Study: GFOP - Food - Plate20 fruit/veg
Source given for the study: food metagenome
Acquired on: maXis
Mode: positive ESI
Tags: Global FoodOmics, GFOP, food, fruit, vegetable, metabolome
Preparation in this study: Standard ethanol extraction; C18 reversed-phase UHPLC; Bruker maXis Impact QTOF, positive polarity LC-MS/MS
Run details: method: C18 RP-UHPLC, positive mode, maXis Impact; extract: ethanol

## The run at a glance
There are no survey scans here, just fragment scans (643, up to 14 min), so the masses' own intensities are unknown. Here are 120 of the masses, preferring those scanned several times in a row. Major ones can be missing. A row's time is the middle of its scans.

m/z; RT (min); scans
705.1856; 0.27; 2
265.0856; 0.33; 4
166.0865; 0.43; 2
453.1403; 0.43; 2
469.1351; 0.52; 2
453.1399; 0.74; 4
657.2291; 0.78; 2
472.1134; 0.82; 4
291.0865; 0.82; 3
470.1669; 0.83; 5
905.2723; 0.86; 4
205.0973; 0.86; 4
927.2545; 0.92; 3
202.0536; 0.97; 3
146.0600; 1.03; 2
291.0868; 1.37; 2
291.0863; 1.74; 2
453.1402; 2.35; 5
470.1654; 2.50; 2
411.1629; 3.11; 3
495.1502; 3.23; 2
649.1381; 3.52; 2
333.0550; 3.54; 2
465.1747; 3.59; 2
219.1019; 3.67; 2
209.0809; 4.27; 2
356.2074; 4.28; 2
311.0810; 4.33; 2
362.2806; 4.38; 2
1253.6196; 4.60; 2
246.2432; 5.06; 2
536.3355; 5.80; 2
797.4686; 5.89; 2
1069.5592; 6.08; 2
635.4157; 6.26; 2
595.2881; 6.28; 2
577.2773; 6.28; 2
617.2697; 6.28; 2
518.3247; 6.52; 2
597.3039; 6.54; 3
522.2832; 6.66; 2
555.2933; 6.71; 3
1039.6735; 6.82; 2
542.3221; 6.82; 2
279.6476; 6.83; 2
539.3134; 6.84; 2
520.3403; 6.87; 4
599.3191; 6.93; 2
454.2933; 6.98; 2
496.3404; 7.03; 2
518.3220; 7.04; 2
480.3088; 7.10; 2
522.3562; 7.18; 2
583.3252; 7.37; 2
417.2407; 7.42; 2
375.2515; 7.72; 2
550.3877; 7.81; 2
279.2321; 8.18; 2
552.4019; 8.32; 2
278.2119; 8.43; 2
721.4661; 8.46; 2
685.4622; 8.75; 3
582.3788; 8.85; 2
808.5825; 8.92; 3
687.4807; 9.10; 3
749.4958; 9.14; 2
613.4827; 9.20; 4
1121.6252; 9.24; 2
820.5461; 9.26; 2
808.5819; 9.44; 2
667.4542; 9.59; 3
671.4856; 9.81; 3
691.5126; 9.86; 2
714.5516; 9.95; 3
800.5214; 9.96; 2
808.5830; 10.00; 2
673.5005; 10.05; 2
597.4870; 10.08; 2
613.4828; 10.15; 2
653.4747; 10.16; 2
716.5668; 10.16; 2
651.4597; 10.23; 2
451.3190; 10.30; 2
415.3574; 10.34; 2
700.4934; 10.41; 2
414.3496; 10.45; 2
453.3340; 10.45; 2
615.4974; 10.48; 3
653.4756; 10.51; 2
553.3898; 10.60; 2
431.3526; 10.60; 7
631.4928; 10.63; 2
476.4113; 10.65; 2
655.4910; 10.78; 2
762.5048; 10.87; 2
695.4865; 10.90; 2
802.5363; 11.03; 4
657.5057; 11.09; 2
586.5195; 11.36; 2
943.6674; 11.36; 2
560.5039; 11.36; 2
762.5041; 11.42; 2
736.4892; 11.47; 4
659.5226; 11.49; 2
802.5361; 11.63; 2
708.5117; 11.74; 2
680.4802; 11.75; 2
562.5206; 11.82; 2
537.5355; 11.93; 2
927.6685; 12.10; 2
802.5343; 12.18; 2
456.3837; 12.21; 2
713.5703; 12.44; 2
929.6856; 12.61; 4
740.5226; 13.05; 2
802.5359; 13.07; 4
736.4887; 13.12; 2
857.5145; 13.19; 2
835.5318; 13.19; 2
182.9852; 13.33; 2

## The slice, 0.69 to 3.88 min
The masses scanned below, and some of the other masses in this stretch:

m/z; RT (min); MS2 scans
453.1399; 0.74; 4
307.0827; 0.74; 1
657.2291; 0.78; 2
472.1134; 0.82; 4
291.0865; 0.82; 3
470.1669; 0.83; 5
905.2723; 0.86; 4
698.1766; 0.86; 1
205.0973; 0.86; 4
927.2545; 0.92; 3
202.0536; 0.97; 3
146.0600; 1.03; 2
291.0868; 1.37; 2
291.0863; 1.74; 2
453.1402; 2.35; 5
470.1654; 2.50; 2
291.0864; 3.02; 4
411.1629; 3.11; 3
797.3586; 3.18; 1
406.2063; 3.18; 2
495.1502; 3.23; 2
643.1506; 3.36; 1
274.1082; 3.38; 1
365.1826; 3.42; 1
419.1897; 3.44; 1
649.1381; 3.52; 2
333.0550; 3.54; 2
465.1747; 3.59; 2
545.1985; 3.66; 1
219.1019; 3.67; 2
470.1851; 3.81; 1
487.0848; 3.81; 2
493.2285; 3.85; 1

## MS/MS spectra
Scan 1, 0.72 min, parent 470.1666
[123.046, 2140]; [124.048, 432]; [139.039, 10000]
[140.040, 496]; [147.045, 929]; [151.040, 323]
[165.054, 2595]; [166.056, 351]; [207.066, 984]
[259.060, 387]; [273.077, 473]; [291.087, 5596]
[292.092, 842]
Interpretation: Tentatively Catechin 7-O-glucopyranoside, OCC1OC(Oc2cc(O)c3c(c2)OC(c2ccc(O)c(O)c2)C(O)C3)C(O)C(O)C1O or a related isomer (C21H24O11, [M+NH4]+). Class: Flavonoids.
Possible structures for C21H24O11 [M+NH4]+ (probability): Catechin 7-O-glucopyranoside, OCC1OC(Oc2cc(O)c3c(c2)OC(c2ccc(O)c(O)c2)C(O)C3)C(O)C(O)C1O (31%); Catechin 3-O-glucose, OCC1OC(OC2Cc3c(O)cc(O)cc3OC2c2ccc(O)c(O)c2)C(O)C(O)C1O (11%); Catechin-5-O-glucoside, OCC1OC(Oc2cc(O)cc3c2CC(O)C(c2ccc(O)c(O)c2)O3)C(O)C(O)C1O (10%); Catechin 3'-glucoside, OCC1OC(Oc2cc(C3Oc4cc(O)cc(O)c4CC3O)ccc2O)C(O)C(O)C1O (4%); Catechin 4'-O-glucopyranoside, OCC1OC(Oc2ccc(C3Oc4cc(O)cc(O)c4CC3O)cc2O)C(O)C(O)C1O (4%); something else (40%)
Peaks: m/z 139.039 C7H7O3+; m/z 147.045 C9H7O2+; m/z 165.054 C9H9O3+; m/z 207.066 C11H11O4+; m/z 273.077 C15H13O5+ loss of C6H15NO6

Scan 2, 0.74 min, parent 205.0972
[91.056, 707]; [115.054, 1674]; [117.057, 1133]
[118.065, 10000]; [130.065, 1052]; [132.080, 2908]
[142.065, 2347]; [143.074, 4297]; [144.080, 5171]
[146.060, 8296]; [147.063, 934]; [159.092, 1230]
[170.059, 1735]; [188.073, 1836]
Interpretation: [M+H]+ of Tryptophan (C11H12N2O2); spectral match. NC(Cc1c[nH]c2ccccc12)C(=O)O A positional isomer or stereoisomer could give the same spectrum. Class: Organoheterocyclic compounds / Indoles and derivatives.
Peaks: m/z 115.054 C9H7+ loss of C2H6N2O2; m/z 117.057 C8H7N+•; m/z 118.065 C8H8N+ from *c1c[nH]c2ccccc12; m/z 130.065 C9H8N+ indolylmethyl (quinolinium); m/z 142.065 C10H8N+ loss of CH5NO2; m/z 143.074 C10H9N+•; m/z 144.080 C10H10N+ loss of CH3NO2; m/z 146.060 C9H8NO+ loss of C2H5NO; m/z 159.092 C10H11N2+ tryptophan immonium; m/z 170.059 C11H8NO+ loss of H2O + NH3

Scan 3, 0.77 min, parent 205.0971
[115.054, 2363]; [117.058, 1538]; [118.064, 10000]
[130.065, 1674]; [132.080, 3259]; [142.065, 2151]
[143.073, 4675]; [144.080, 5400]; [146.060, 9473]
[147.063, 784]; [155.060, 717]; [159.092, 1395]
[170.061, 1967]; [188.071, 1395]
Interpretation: [M+H]+, C11H12N2O2, NC(Cc1c[nH]c2ccccc12)C(=O)O, Tryptophan [level 2]. (Indoles and derivatives).
Peaks: m/z 115.054 C9H7+ loss of C2H6N2O2; m/z 118.064 C8H8N+ from *c1c[nH]c2ccccc12; m/z 130.065 C9H8N+ indolylmethyl (quinolinium); m/z 132.080 C9H10N+ from *Cc1c[nH]c2ccccc12; m/z 142.065 C10H8N+ loss of CH5NO2; m/z 143.073 C10H9N+•; m/z 144.080 C10H10N+ loss of CH3NO2; m/z 146.060 C9H8NO+ loss of C2H5NO; m/z 159.092 C10H11N2+ tryptophan immonium; m/z 170.061 C11H8NO+ loss of H2O + NH3; m/z 188.071 C11H10NO2+ loss of NH3

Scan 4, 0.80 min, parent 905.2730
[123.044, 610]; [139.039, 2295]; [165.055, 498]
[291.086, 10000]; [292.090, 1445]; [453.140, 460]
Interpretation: Elutes with scan 1, and together they fit one molecule, C21H24O11, as [M+NH4]+ there and [2M+H]+ here. The ion is then C42H49O22+.
Peaks: m/z 123.044 C7H7O2+; m/z 139.039 C7H7O3+; m/z 165.055 C9H9O3+; m/z 291.086 C15H15O6+; m/z 453.140 C21H25O11+

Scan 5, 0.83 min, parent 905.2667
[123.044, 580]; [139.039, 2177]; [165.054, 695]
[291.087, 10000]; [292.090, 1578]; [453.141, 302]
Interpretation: Comes out with scan 1, and the two masses fit one molecule, C21H24O11, as [M+NH4]+ there and [2M+H]+ here. That would make the ion C42H49O22+.
Peaks: m/z 123.044 C7H7O2+; m/z 139.039 C7H7O3+; m/z 165.054 C9H9O3+; m/z 291.087 C15H15O6+

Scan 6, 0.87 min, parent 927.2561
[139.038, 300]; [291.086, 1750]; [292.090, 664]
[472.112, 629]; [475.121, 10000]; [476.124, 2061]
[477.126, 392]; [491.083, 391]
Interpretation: The ion is C42H48NaO22+. Class: Flavonoids.
Peaks: m/z 291.086 C15H15O6+; m/z 475.121 C21H24NaO11+

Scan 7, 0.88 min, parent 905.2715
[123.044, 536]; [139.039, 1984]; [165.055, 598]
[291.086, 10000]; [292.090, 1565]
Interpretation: Comes out with scan 1, and the two masses fit one molecule, C21H24O11, as [M+NH4]+ there and [2M+H]+ here. The ion is then C42H49O22+.
Peaks: m/z 123.044 C7H7O2+; m/z 139.039 C7H7O3+; m/z 165.055 C9H9O3+; m/z 291.086 C15H15O6+

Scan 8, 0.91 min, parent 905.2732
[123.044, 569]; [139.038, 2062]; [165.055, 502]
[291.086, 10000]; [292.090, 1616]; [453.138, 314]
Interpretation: Comes out with scan 1, and the two masses fit one molecule, C21H24O11, as [M+NH4]+ there and [2M+H]+ here. That would make the ion C42H49O22+.
Peaks: m/z 123.044 C7H7O2+; m/z 139.038 C7H7O3+; m/z 165.055 C9H9O3+; m/z 291.086 C15H15O6+

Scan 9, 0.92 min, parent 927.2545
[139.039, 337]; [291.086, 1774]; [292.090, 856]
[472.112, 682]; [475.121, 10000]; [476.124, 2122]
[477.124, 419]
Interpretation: The ion is C42H48NaO22+. Class: Flavonoids.
Peaks: m/z 291.086 C15H15O6+; m/z 475.121 C21H24NaO11+

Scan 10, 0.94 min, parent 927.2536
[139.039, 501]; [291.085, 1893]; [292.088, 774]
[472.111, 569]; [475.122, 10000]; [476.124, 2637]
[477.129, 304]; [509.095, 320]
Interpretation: The ion is C42H48NaO22+. Class: Flavonoids.
Peaks: m/z 139.039 C7H7O3+; m/z 291.085 C15H15O6+

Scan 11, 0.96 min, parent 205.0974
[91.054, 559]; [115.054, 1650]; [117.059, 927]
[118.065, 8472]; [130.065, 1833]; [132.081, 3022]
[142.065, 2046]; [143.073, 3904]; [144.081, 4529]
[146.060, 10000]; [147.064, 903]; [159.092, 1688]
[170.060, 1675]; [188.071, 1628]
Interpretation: Tryptophan, C11H12N2O2, [M+H]+, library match (level 2). SMILES c12ccccc1c(CC(N)C(=O)O)c[nH]2 Stereochemistry is not determined. Compound class: Organoheterocyclic compounds > Indoles and derivatives.
Peaks: m/z 91.054 C7H7+ loss of C4H6N2O2; m/z 115.054 C9H7+ loss of C2H6N2O2; m/z 118.065 C8H8N+ from *c1c[nH]c2ccccc12; m/z 130.065 C9H8N+ indolylmethyl (quinolinium); m/z 132.081 C9H10N+ from *Cc1c[nH]c2ccccc12; m/z 142.065 C10H8N+ loss of CH5NO2; m/z 143.073 C10H9N+•; m/z 144.081 C10H10N+ loss of CH3NO2; m/z 146.060 C9H8NO+ loss of C2H5NO; m/z 159.092 C10H11N2+ tryptophan immonium; m/z 170.060 C11H8NO+ loss of H2O + NH3; m/z 188.071 C11H10NO2+ loss of NH3

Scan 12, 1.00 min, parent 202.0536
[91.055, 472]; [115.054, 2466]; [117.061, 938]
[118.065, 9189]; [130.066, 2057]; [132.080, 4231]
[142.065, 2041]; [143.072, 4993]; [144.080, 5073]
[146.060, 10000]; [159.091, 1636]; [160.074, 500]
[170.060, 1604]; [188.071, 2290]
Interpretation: By mass alone: 142.065 C10H8N+. No formula scored well. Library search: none.

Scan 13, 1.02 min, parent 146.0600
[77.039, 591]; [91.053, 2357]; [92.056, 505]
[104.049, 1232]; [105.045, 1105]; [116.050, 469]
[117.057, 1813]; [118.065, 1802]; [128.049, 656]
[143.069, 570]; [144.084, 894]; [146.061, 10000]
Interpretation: The ion is C9H8NO+. Possibly formed in the source.
Peaks: m/z 77.039 C6H5+ loss of C3H3NO; m/z 91.053 C7H7+ loss of C2HNO; m/z 104.049 C7H6N+ loss of C2H2O; m/z 116.050 C8H6N+ loss of CH2O; m/z 117.057 C8H7N+•; m/z 118.065 C8H8N+ loss of CO; m/z 128.049 C9H6N+ loss of H2O; m/z 146.061 C9H8NO+ precursor

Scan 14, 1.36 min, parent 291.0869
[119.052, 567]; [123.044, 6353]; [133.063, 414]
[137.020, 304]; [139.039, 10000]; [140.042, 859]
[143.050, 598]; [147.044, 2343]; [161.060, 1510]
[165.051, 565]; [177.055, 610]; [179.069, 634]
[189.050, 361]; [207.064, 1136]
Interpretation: Level 2: epicatechin | C15H14O6 | [M+H]+ | Oc1cc(O)c2c(c1)OC(c1ccc(O)c(O)c1)C(O)C2 The isomer 3`,4,4`,5,7-Pentahydroxyflavan (Oc1cc(O)c2c(c1)OC(c1ccc(O)c(O)c1)CC2O) fits about as well. Compound class: Flavonoids.
Peaks: m/z 123.044 C7H7O2+ loss of C8H8O4; m/z 139.039 C7H7O3+ loss of C8H8O3; m/z 143.050 C10H7O+ loss of C5H8O5; m/z 147.044 C9H7O2+ loss of C6H8O4; m/z 161.060 C10H9O2+ loss of C5H6O4; m/z 177.055 C10H9O3+ loss of C5H6O3; m/z 207.064 C11H11O4+ loss of C4H4O2

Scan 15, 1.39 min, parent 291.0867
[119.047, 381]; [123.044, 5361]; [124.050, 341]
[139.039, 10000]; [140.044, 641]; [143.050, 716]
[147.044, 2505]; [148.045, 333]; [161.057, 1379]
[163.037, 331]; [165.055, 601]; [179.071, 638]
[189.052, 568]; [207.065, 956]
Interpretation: [M+H]+, C15H14O6, Oc1cc(O)c2c(c1)OC(c1ccc(O)c(O)c1)C(O)C2, epicatechin [level 2] The spectrum does not separate it from 3`,4,4`,5,7-Pentahydroxyflavan (Oc1cc(O)c2c(c1)OC(c1ccc(O)c(O)c1)CC2O). Compound class: Flavonoids.
Peaks: m/z 123.044 C7H7O2+ loss of C8H8O4; m/z 139.039 C7H7O3+ loss of C8H8O3; m/z 147.044 C9H7O2+ loss of C6H8O4; m/z 165.055 C9H9O3+ loss of C6H6O3; m/z 179.071 C10H11O3+ loss of C5H4O3; m/z 207.065 C11H11O4+ loss of C4H4O2

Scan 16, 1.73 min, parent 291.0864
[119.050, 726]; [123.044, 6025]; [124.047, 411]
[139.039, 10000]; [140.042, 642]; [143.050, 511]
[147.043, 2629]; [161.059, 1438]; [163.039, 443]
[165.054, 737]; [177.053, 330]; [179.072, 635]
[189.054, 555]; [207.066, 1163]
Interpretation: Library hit: epicatechin; C15H14O6; [M+H]+; Oc1cc(O)c2c(c1)OC(c1ccc(O)c(O)c1)C(O)C2. The spectrum does not separate it from 3`,4,4`,5,7-Pentahydroxyflavan (Oc1cc(O)c2c(c1)OC(c1ccc(O)c(O)c1)CC2O). (Flavonoids).
Peaks: m/z 119.050 C8H7O+ loss of C7H8O5; m/z 123.044 C7H7O2+ loss of C8H8O4; m/z 139.039 C7H7O3+ loss of C8H8O3; m/z 143.050 C10H7O+ loss of C5H8O5; m/z 147.043 C9H7O2+ loss of C6H8O4; m/z 161.059 C10H9O2+ loss of C5H6O4; m/z 163.039 C9H7O3+ loss of C6H8O3; m/z 165.054 C9H9O3+ loss of C6H6O3; m/z 189.054 C11H9O3+ loss of C4H6O3; m/z 207.066 C11H11O4+ loss of C4H4O2

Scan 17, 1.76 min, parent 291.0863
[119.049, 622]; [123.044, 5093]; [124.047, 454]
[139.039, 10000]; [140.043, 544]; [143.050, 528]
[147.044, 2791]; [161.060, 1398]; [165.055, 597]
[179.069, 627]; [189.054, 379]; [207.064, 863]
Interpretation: Level 2: epicatechin | C15H14O6 | [M+H]+ | c1(C2Oc3cc(O)cc(O)c3CC2O)ccc(O)c(O)c1 Could also be 3`,4,4`,5,7-Pentahydroxyflavan (Oc1cc(O)c2c(c1)OC(c1ccc(O)c(O)c1)CC2O). Compound class: Phenylpropanoids and polyketides > Flavonoids.
Peaks: m/z 119.049 C8H7O+ loss of C7H8O5; m/z 123.044 C7H7O2+ loss of C8H8O4; m/z 139.039 C7H7O3+ loss of C8H8O3; m/z 143.050 C10H7O+ loss of C5H8O5; m/z 147.044 C9H7O2+ loss of C6H8O4; m/z 161.060 C10H9O2+ loss of C5H6O4; m/z 165.055 C9H9O3+ loss of C6H6O3; m/z 179.069 C10H11O3+ loss of C5H4O3; m/z 189.054 C11H9O3+ loss of C4H6O3; m/z 207.064 C11H11O4+ loss of C4H4O2

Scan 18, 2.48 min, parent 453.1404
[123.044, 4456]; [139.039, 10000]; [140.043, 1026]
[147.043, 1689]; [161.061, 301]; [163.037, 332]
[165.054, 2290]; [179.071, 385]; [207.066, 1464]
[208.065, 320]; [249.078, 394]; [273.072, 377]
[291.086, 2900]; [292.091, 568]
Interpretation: Tentatively Catechin 7-O-glucopyranoside, OCC1OC(Oc2cc(O)c3c(c2)OC(c2ccc(O)c(O)c2)C(O)C3)C(O)C(O)C1O or a related isomer (C21H24O11, [M+H]+). Class: Flavonoids.
Possible structures for C21H24O11 [M+H]+ (probability): Catechin 7-O-glucopyranoside, OCC1OC(Oc2cc(O)c3c(c2)OC(c2ccc(O)c(O)c2)C(O)C3)C(O)C(O)C1O (31%); Catechin-5-O-glucoside, OCC1OC(Oc2cc(O)cc3c2CC(O)C(c2ccc(O)c(O)c2)O3)C(O)C(O)C1O (17%); Catechin 4'-O-glucopyranoside, OCC1OC(Oc2ccc(C3Oc4cc(O)cc(O)c4CC3O)cc2O)C(O)C(O)C1O (7%); Catechin 3'-glucoside, OCC1OC(Oc2cc(C3Oc4cc(O)cc(O)c4CC3O)ccc2O)C(O)C(O)C1O (5%); something else (40%)
Peaks: m/z 123.044 C7H7O2+; m/z 139.039 C7H7O3+; m/z 165.054 C9H9O3+; m/z 207.066 C11H11O4+; m/z 291.086 C15H15O6+ loss of C6H10O5

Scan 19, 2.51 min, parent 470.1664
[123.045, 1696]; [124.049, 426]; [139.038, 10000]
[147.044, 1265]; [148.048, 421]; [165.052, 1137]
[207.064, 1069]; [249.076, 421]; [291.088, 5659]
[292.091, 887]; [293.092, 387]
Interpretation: The ion is C21H28NO11+. Class: Flavonoids.
Peaks: m/z 123.045 C7H7O2+; m/z 139.038 C7H7O3+; m/z 147.044 C9H7O2+; m/z 249.076 C13H13O5+; m/z 291.088 C18H13NO3+•

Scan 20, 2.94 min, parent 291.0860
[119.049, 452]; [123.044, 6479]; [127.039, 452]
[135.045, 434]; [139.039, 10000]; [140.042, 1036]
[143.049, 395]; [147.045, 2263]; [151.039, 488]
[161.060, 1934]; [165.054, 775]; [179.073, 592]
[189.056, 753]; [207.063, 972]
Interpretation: Putatively epicatechin (C15H14O6, [M+H]+): Oc1cc(O)c2c(c1)OC(c1ccc(O)c(O)c1)C(O)C2 Could also be 3`,4,4`,5,7-Pentahydroxyflavan (Oc1cc(O)c2c(c1)OC(c1ccc(O)c(O)c1)CC2O). Class: Phenylpropanoids and polyketides > Flavonoids.
Peaks: m/z 119.049 C8H7O+ loss of C7H8O5; m/z 123.044 C7H7O2+ loss of C8H8O4; m/z 127.039 C6H7O3+ loss of C9H8O3; m/z 139.039 C7H7O3+ loss of C8H8O3; m/z 143.049 C10H7O+ loss of C5H8O5; m/z 151.039 C8H7O3+ loss of C7H8O3; m/z 161.060 C10H9O2+ loss of C5H6O4; m/z 165.054 C9H9O3+ loss of C6H6O3

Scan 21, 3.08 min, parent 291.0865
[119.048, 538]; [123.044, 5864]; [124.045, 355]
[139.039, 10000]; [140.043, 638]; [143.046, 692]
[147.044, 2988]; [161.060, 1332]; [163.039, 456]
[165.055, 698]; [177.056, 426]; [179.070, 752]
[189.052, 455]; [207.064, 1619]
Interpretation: C15H14O6, seen as [M+H]+. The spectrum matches epicatechin, Oc1cc(O)c2c(c1)OC(c1ccc(O)c(O)c1)C(O)C2 (MSI level 2). The isomer 3`,4,4`,5,7-Pentahydroxyflavan (Oc1cc(O)c2c(c1)OC(c1ccc(O)c(O)c1)CC2O) fits about as well. Belongs to Flavonoids.
Peaks: m/z 119.048 C8H7O+ loss of C7H8O5; m/z 123.044 C7H7O2+ loss of C8H8O4; m/z 139.039 C7H7O3+ loss of C8H8O3; m/z 147.044 C9H7O2+ loss of C6H8O4; m/z 161.060 C10H9O2+ loss of C5H6O4; m/z 163.039 C9H7O3+ loss of C6H8O3; m/z 165.055 C9H9O3+ loss of C6H6O3; m/z 179.070 C10H11O3+ loss of C5H4O3; m/z 207.064 C11H11O4+ loss of C4H4O2

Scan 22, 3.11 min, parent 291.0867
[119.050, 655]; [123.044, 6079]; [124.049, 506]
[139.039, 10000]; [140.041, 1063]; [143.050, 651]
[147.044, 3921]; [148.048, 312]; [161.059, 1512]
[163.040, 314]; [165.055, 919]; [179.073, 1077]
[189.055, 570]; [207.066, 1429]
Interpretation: Neutral formula C15H14O6 ([M+H]+); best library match epicatechin, SMILES Oc1cc(O)c2c(c1)OC(c1ccc(O)c(O)c1)C(O)C2. Ambiguous: 3`,4,4`,5,7-Pentahydroxyflavan (Oc1cc(O)c2c(c1)OC(c1ccc(O)c(O)c1)CC2O) fits too. Belongs to Phenylpropanoids and polyketides > Flavonoids.
Peaks: m/z 119.050 C8H7O+ loss of C7H8O5; m/z 123.044 C7H7O2+ loss of C8H8O4; m/z 139.039 C7H7O3+ loss of C8H8O3; m/z 143.050 C10H7O+ loss of C5H8O5; m/z 147.044 C9H7O2+ loss of C6H8O4; m/z 161.059 C10H9O2+ loss of C5H6O4; m/z 163.040 C9H7O3+ loss of C6H8O3; m/z 165.055 C9H9O3+ loss of C6H6O3; m/z 189.055 C11H9O3+ loss of C4H6O3; m/z 207.066 C11H11O4+ loss of C4H4O2

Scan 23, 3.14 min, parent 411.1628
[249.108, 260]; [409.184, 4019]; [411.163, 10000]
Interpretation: Ion C18H28NaO9+, likely [M+Na]+ of C18H28O9; structure open.

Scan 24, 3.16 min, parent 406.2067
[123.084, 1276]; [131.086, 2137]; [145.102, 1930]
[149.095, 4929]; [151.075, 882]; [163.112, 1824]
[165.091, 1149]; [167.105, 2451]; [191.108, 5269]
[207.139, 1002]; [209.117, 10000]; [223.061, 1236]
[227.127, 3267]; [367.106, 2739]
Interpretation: Elutes with scan 23, and the two masses fit one molecule, C18H28O9, as [M+Na]+ there and [M+NH4]+ here. Likely 12:4+3O fatty acyl hexoside, O=C(O)CC1CCC(=O)C1CC=CCCOC1OC(CO)C(O)C(O)C1O or a close isomer (C18H28O9, [M+NH4]+). Class: Fatty Acyls.
Possible structures for C18H28O9 [M+NH4]+ (probability): 12:4+3O fatty acyl hexoside, O=C(O)CC1CCC(=O)C1CC=CCCOC1OC(CO)C(O)C(O)C1O (11%); CC=CC(CC1C(=O)CCC1CC(=O)O)OC1OC(CO)C(O)C(O)C1O (6%); beta-Glucopyranosyl-11-hydroxyjasmonic acid, CC(C=CCC1C(=O)CCC1CC(=O)O)OC1OC(CO)C(O)C(O)C1O (4%); O=C(O)CC1CCC(=O)C1CC=CCCOC1C(CO)OC(O)C(O)C1O (3%); something else (76%)
Peaks: m/z 131.086 C10H11+; m/z 145.102 C11H13+; m/z 149.095 C10H13O+; m/z 151.075 C9H11O2+; m/z 163.112 C11H15O+; m/z 165.091 C10H13O2+; m/z 207.139 C13H19O2+ loss of C5H13NO7; m/z 209.117 C12H17O3+ loss of C6H15NO6; m/z 223.061 C11H11O5+; m/z 227.127 C12H19O4+ loss of C6H13NO5

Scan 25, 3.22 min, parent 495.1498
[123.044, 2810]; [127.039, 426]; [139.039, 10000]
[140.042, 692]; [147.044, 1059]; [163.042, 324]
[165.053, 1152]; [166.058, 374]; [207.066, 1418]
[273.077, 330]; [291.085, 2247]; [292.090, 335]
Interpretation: Ion C23H27O12+, likely [M+H]+ of C23H26O12; structure open. Class: Flavonoids.
Peaks: m/z 123.044 C7H7O2+; m/z 127.039 C6H7O3+; m/z 139.039 C7H7O3+; m/z 147.044 C9H7O2+; m/z 207.066 C11H11O4+

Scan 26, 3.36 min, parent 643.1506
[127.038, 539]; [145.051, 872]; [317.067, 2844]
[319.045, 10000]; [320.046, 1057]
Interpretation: Likely Myricetin 3,3'-digalactoside, O=c1c(OC2OC(CO)C(O)C(O)C2O)c(-c2cc(O)c(O)c(OC3OC(CO)C(O)C(O)C3O)c2)oc2cc(O)cc(O)c12 or a close isomer (C27H30O18, [M+H]+). Class: Flavonoids.
Possible structures for C27H30O18 [M+H]+ (probability): Myricetin 3,3'-digalactoside, O=c1c(OC2OC(CO)C(O)C(O)C2O)c(-c2cc(O)c(O)c(OC3OC(CO)C(O)C(O)C3O)c2)oc2cc(O)cc(O)c12 (15%); O=c1c(OC2OC(CO)C(OC3OC(CO)C(O)C(O)C3O)C(O)C2O)c(-c2cc(O)c(O)c(O)c2)oc2cc(O)cc(O)c12 (11%); myricetin 3-O-glucosyl-(1->2)-glucoside, O=c1c(OC2OC(CO)C(O)C(O)C2OC2OC(CO)C(O)C(O)C2O)c(-c2cc(O)c(O)c(O)c2)oc2cc(O)cc(O)c12 (7%); O=c1c(OC2OC(COC3OC(CO)C(O)C(O)C3O)C(O)C(O)C2O)c(-c2cc(O)c(O)c(O)c2)oc2cc(O)cc(O)c12 (7%); Complanatoside A, O=c1c(OC2OC(CO)C(O)C(O)C2O)c(-c2cc(O)c(OC3OC(CO)C(O)C(O)C3O)c(O)c2)oc2cc(O)cc(O)c12 (3%); something else (57%)
Peaks: m/z 317.067 C16H13O7+; m/z 319.045 C15H11O8+

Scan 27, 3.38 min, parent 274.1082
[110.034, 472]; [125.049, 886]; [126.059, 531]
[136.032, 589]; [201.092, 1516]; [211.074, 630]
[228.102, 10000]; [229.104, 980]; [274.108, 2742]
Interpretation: The ion is C15H16NO4+.
Possible structures for C15H15NO4 [M+H]+ (probability): 2-[(1,4-dioxonaphthalen-2-yl)amino]-3-methylbutanoic acid, CC(C)C(NC1=CC(=O)c2ccccc2C1=O)C(=O)O (8%); Cc1cc(O)cc(=O)n1C(Cc1ccccc1)C(=O)O (4%); something else (88%)
Peaks: m/z 201.092 C13H13O2+ loss of C2H3NO2; m/z 228.102 C14H14NO2+ loss of CH2O2; m/z 274.108 C15H16NO4+ precursor

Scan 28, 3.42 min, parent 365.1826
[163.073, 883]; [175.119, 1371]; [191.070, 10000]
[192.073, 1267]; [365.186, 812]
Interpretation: Ion C17H25N4O5+, likely [M+H]+ of C17H24N4O5; structure open. Class: Carboxylic acids and derivatives.
Possible structures for C17H24N4O5 [M+H]+ (probability): COc1ccc(C=CC(=O)NC(CCCNC(=N)N)C(=O)O)cc1OC (in silico) (14%); something else (86%)
Peaks: m/z 175.119 C6H15N4O2+ loss of C11H10O3; m/z 191.070 C11H11O3+ loss of C6H14N4O2; m/z 365.186 C17H25N4O5+ precursor

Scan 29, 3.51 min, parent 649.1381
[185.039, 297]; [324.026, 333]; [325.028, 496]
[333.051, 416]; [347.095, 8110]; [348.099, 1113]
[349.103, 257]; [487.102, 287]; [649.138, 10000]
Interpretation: Ion C27H30NaO17+, likely [M+Na]+ of C27H30O17; structure open. Class: Flavonoids.
Possible structures for C27H30O17 [M+Na]+ (probability): Quercetin 3-gentiobioside, O=c1c(OC2OC(COC3OC(CO)C(O)C(O)C3O)C(O)C(O)C2O)c(-c2ccc(O)c(O)c2)oc2cc(O)cc(O)c12 (10%); Quercetin 3-O-sophoroside, O=c1c(OC2OC(CO)C(O)C(O)C2OC2OC(CO)C(O)C(O)C2O)c(-c2ccc(O)c(O)c2)oc2cc(O)cc(O)c12 (3%); something else (87%)
Peaks: m/z 347.095 C12H20NaO10+; m/z 649.138 C27H30NaO17+ precursor

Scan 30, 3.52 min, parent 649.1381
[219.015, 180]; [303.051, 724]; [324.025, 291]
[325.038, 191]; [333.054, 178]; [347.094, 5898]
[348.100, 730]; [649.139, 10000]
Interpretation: Ion C27H30NaO17+, likely [M+Na]+ of C27H30O17; structure open. Class: Flavonoids.
Possible structures for C27H30O17 [M+Na]+ (probability): Quercetin 3-gentiobioside, O=c1c(OC2OC(COC3OC(CO)C(O)C(O)C3O)C(O)C(O)C2O)c(-c2ccc(O)c(O)c2)oc2cc(O)cc(O)c12 (10%); Quercetin 3-O-sophoroside, O=c1c(OC2OC(CO)C(O)C(O)C2OC2OC(CO)C(O)C(O)C2O)c(-c2ccc(O)c(O)c2)oc2cc(O)cc(O)c12 (3%); something else (87%)
Peaks: m/z 303.051 C15H11O7+; m/z 347.094 C12H20NaO10+; m/z 649.139 C27H30NaO17+ precursor

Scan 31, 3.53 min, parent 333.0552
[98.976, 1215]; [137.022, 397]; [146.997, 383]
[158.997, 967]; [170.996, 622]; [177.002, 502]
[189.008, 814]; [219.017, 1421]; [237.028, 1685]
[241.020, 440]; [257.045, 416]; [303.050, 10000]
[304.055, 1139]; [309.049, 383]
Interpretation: Reads as metal adduct ion.

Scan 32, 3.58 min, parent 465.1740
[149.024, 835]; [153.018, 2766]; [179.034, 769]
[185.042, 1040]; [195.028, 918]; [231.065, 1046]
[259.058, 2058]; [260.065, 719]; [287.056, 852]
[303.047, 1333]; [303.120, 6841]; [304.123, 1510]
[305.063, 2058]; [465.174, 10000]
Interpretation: Ion C21H30NaO10+, likely [M+Na]+ of C21H30O10; structure open.
Peaks: m/z 153.018 C7H5O4+; m/z 179.034 C9H7O4+; m/z 185.042 C6H10NaO5+; m/z 231.065 C13H11O4+; m/z 259.058 C12H12NaO5+; m/z 260.065 C12H13NaO5+•; m/z 303.047 C13H12NaO7+ loss of C8H18O3; m/z 303.120 C15H20NaO5+ loss of C6H10O5; m/z 305.063 C13H14NaO7+ loss of C8H16O3; m/z 465.174 C21H30NaO10+ precursor

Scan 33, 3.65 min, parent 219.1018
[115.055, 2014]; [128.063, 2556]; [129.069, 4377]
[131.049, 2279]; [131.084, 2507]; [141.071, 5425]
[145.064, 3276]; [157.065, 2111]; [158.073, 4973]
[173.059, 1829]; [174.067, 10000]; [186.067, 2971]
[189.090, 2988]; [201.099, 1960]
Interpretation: The ion is C13H15O3+.
Peaks: m/z 115.055 C9H7+ loss of C4H8O3; m/z 129.069 C10H9+ loss of C3H6O3; m/z 131.049 C9H7O+ loss of C4H8O2; m/z 141.071 C11H9+ loss of C2H6O3; m/z 145.064 C10H9O+ loss of C3H6O2; m/z 157.065 C11H9O+ loss of C2H6O2; m/z 158.073 C11H10O+•; m/z 174.067 C11H10O2+•; m/z 186.067 C12H10O2+•; m/z 189.090 C12H13O2+ loss of CH2O

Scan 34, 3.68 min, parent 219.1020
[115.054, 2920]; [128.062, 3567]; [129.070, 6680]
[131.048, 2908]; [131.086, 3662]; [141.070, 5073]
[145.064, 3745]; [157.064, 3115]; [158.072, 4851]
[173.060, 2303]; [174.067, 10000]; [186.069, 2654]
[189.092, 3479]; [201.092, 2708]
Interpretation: The ion is C13H15O3+.
Peaks: m/z 115.054 C9H7+ loss of C4H8O3; m/z 128.062 C10H8+•; m/z 129.070 C10H9+ loss of C3H6O3; m/z 131.086 C10H11+ loss of C3H4O3; m/z 141.070 C11H9+ loss of C2H6O3; m/z 145.064 C10H9O+ loss of C3H6O2; m/z 157.064 C11H9O+ loss of C2H6O2; m/z 158.072 C11H10O+•; m/z 173.060 C11H9O2+ loss of C2H6O; m/z 174.067 C11H10O2+•; m/z 201.092 C13H13O2+ loss of H2O

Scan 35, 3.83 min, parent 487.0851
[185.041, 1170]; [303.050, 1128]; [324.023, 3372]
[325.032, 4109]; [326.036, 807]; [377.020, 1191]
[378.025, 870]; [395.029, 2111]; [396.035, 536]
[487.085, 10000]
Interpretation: [M+Na]+ of C21H20O12: Hyperoside, O=c1c(OC2OC(CO)C(O)C(O)C2O)c(-c2ccc(O)c(O)c2)oc2cc(O)cc(O)c12, or an isomer much like it. Class: Flavonoids.
Possible structures for C21H20O12 [M+Na]+ (probability): Hyperoside, O=c1c(OC2OC(CO)C(O)C(O)C2O)c(-c2ccc(O)c(O)c2)oc2cc(O)cc(O)c12 (41%); Spiraeoside, O=c1c(O)c(-c2ccc(OC3OC(CO)C(O)C(O)C3O)c(O)c2)oc2cc(O)cc(O)c12 (4%); something else (55%)
Peaks: m/z 303.050 C15H11O7+ loss of C6H9NaO5; m/z 324.023 C15H9NaO7+•; m/z 325.032 C15H10NaO7+ loss of C6H10O5; m/z 487.085 C21H20NaO12+ precursor

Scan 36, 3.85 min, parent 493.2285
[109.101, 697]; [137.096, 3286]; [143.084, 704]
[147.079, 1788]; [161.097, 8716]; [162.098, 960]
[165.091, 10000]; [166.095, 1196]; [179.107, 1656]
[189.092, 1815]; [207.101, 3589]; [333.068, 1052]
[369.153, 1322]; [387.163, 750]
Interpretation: By mass alone: 109.101 C8H13+. No formula scored well. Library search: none.

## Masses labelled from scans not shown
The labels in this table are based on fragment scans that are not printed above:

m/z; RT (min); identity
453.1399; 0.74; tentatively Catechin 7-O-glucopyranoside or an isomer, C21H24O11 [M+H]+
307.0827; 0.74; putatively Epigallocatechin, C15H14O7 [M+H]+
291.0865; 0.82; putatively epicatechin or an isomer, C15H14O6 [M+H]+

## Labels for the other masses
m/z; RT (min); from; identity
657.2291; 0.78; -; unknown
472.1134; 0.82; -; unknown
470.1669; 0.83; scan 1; tentatively Catechin 7-O-glucopyranoside or an isomer, C21H24O11 [M+NH4]+
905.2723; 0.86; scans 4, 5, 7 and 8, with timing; probably [2M+H]+ of the molecule that gives 470.1669 (tentatively Catechin 7-O-glucopyranoside or an isomer)
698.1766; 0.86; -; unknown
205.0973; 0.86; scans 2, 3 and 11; putatively Tryptophan, C11H12N2O2 [M+H]+
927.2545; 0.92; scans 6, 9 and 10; C42H48NaO22+
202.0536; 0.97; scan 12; unknown
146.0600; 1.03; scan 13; C9H8NO+
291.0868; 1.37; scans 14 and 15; putatively epicatechin or an isomer, C15H14O6 [M+H]+
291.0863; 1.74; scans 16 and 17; putatively epicatechin or an isomer, C15H14O6 [M+H]+
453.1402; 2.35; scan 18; tentatively Catechin 7-O-glucopyranoside or an isomer, C21H24O11 [M+H]+
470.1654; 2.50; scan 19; C21H28NO11+
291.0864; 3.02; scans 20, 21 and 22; putatively epicatechin or an isomer, C15H14O6 [M+H]+
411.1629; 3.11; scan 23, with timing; probably [M+Na]+ of the molecule that gives 406.2063 (likely 12:4+3O fatty acyl hexoside or an isomer)
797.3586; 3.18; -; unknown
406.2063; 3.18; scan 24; likely 12:4+3O fatty acyl hexoside or an isomer, C18H28O9 [M+NH4]+
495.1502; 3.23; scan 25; probably C23H26O12 [M+H]+
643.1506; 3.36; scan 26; likely Myricetin 3,3'-digalactoside or an isomer, C27H30O18 [M+H]+
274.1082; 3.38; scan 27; C15H16NO4+
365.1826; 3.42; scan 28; probably C17H24N4O5 [M+H]+
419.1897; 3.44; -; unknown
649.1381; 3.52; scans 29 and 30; probably C27H30O17 [M+Na]+
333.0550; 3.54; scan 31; probably a metal adduct ion
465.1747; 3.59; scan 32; probably C21H30O10 [M+Na]+
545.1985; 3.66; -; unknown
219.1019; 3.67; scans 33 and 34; C13H15O3+
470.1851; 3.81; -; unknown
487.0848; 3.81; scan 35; Hyperoside or an isomer, C21H20O12 [M+Na]+
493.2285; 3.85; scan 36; unknown

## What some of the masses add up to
- At 0.83 min, 2 masses probably come from one molecule, tentatively Catechin 7-O-glucopyranoside or an isomer (C21H24O11): 470.1669 [M+NH4]+ and 905.2723 [2M+H]+.
- At 3.18 min, 2 masses probably come from one molecule, likely 12:4+3O fatty acyl hexoside or an isomer (C18H28O9): 406.2063 [M+NH4]+ and 411.1629 [M+Na]+.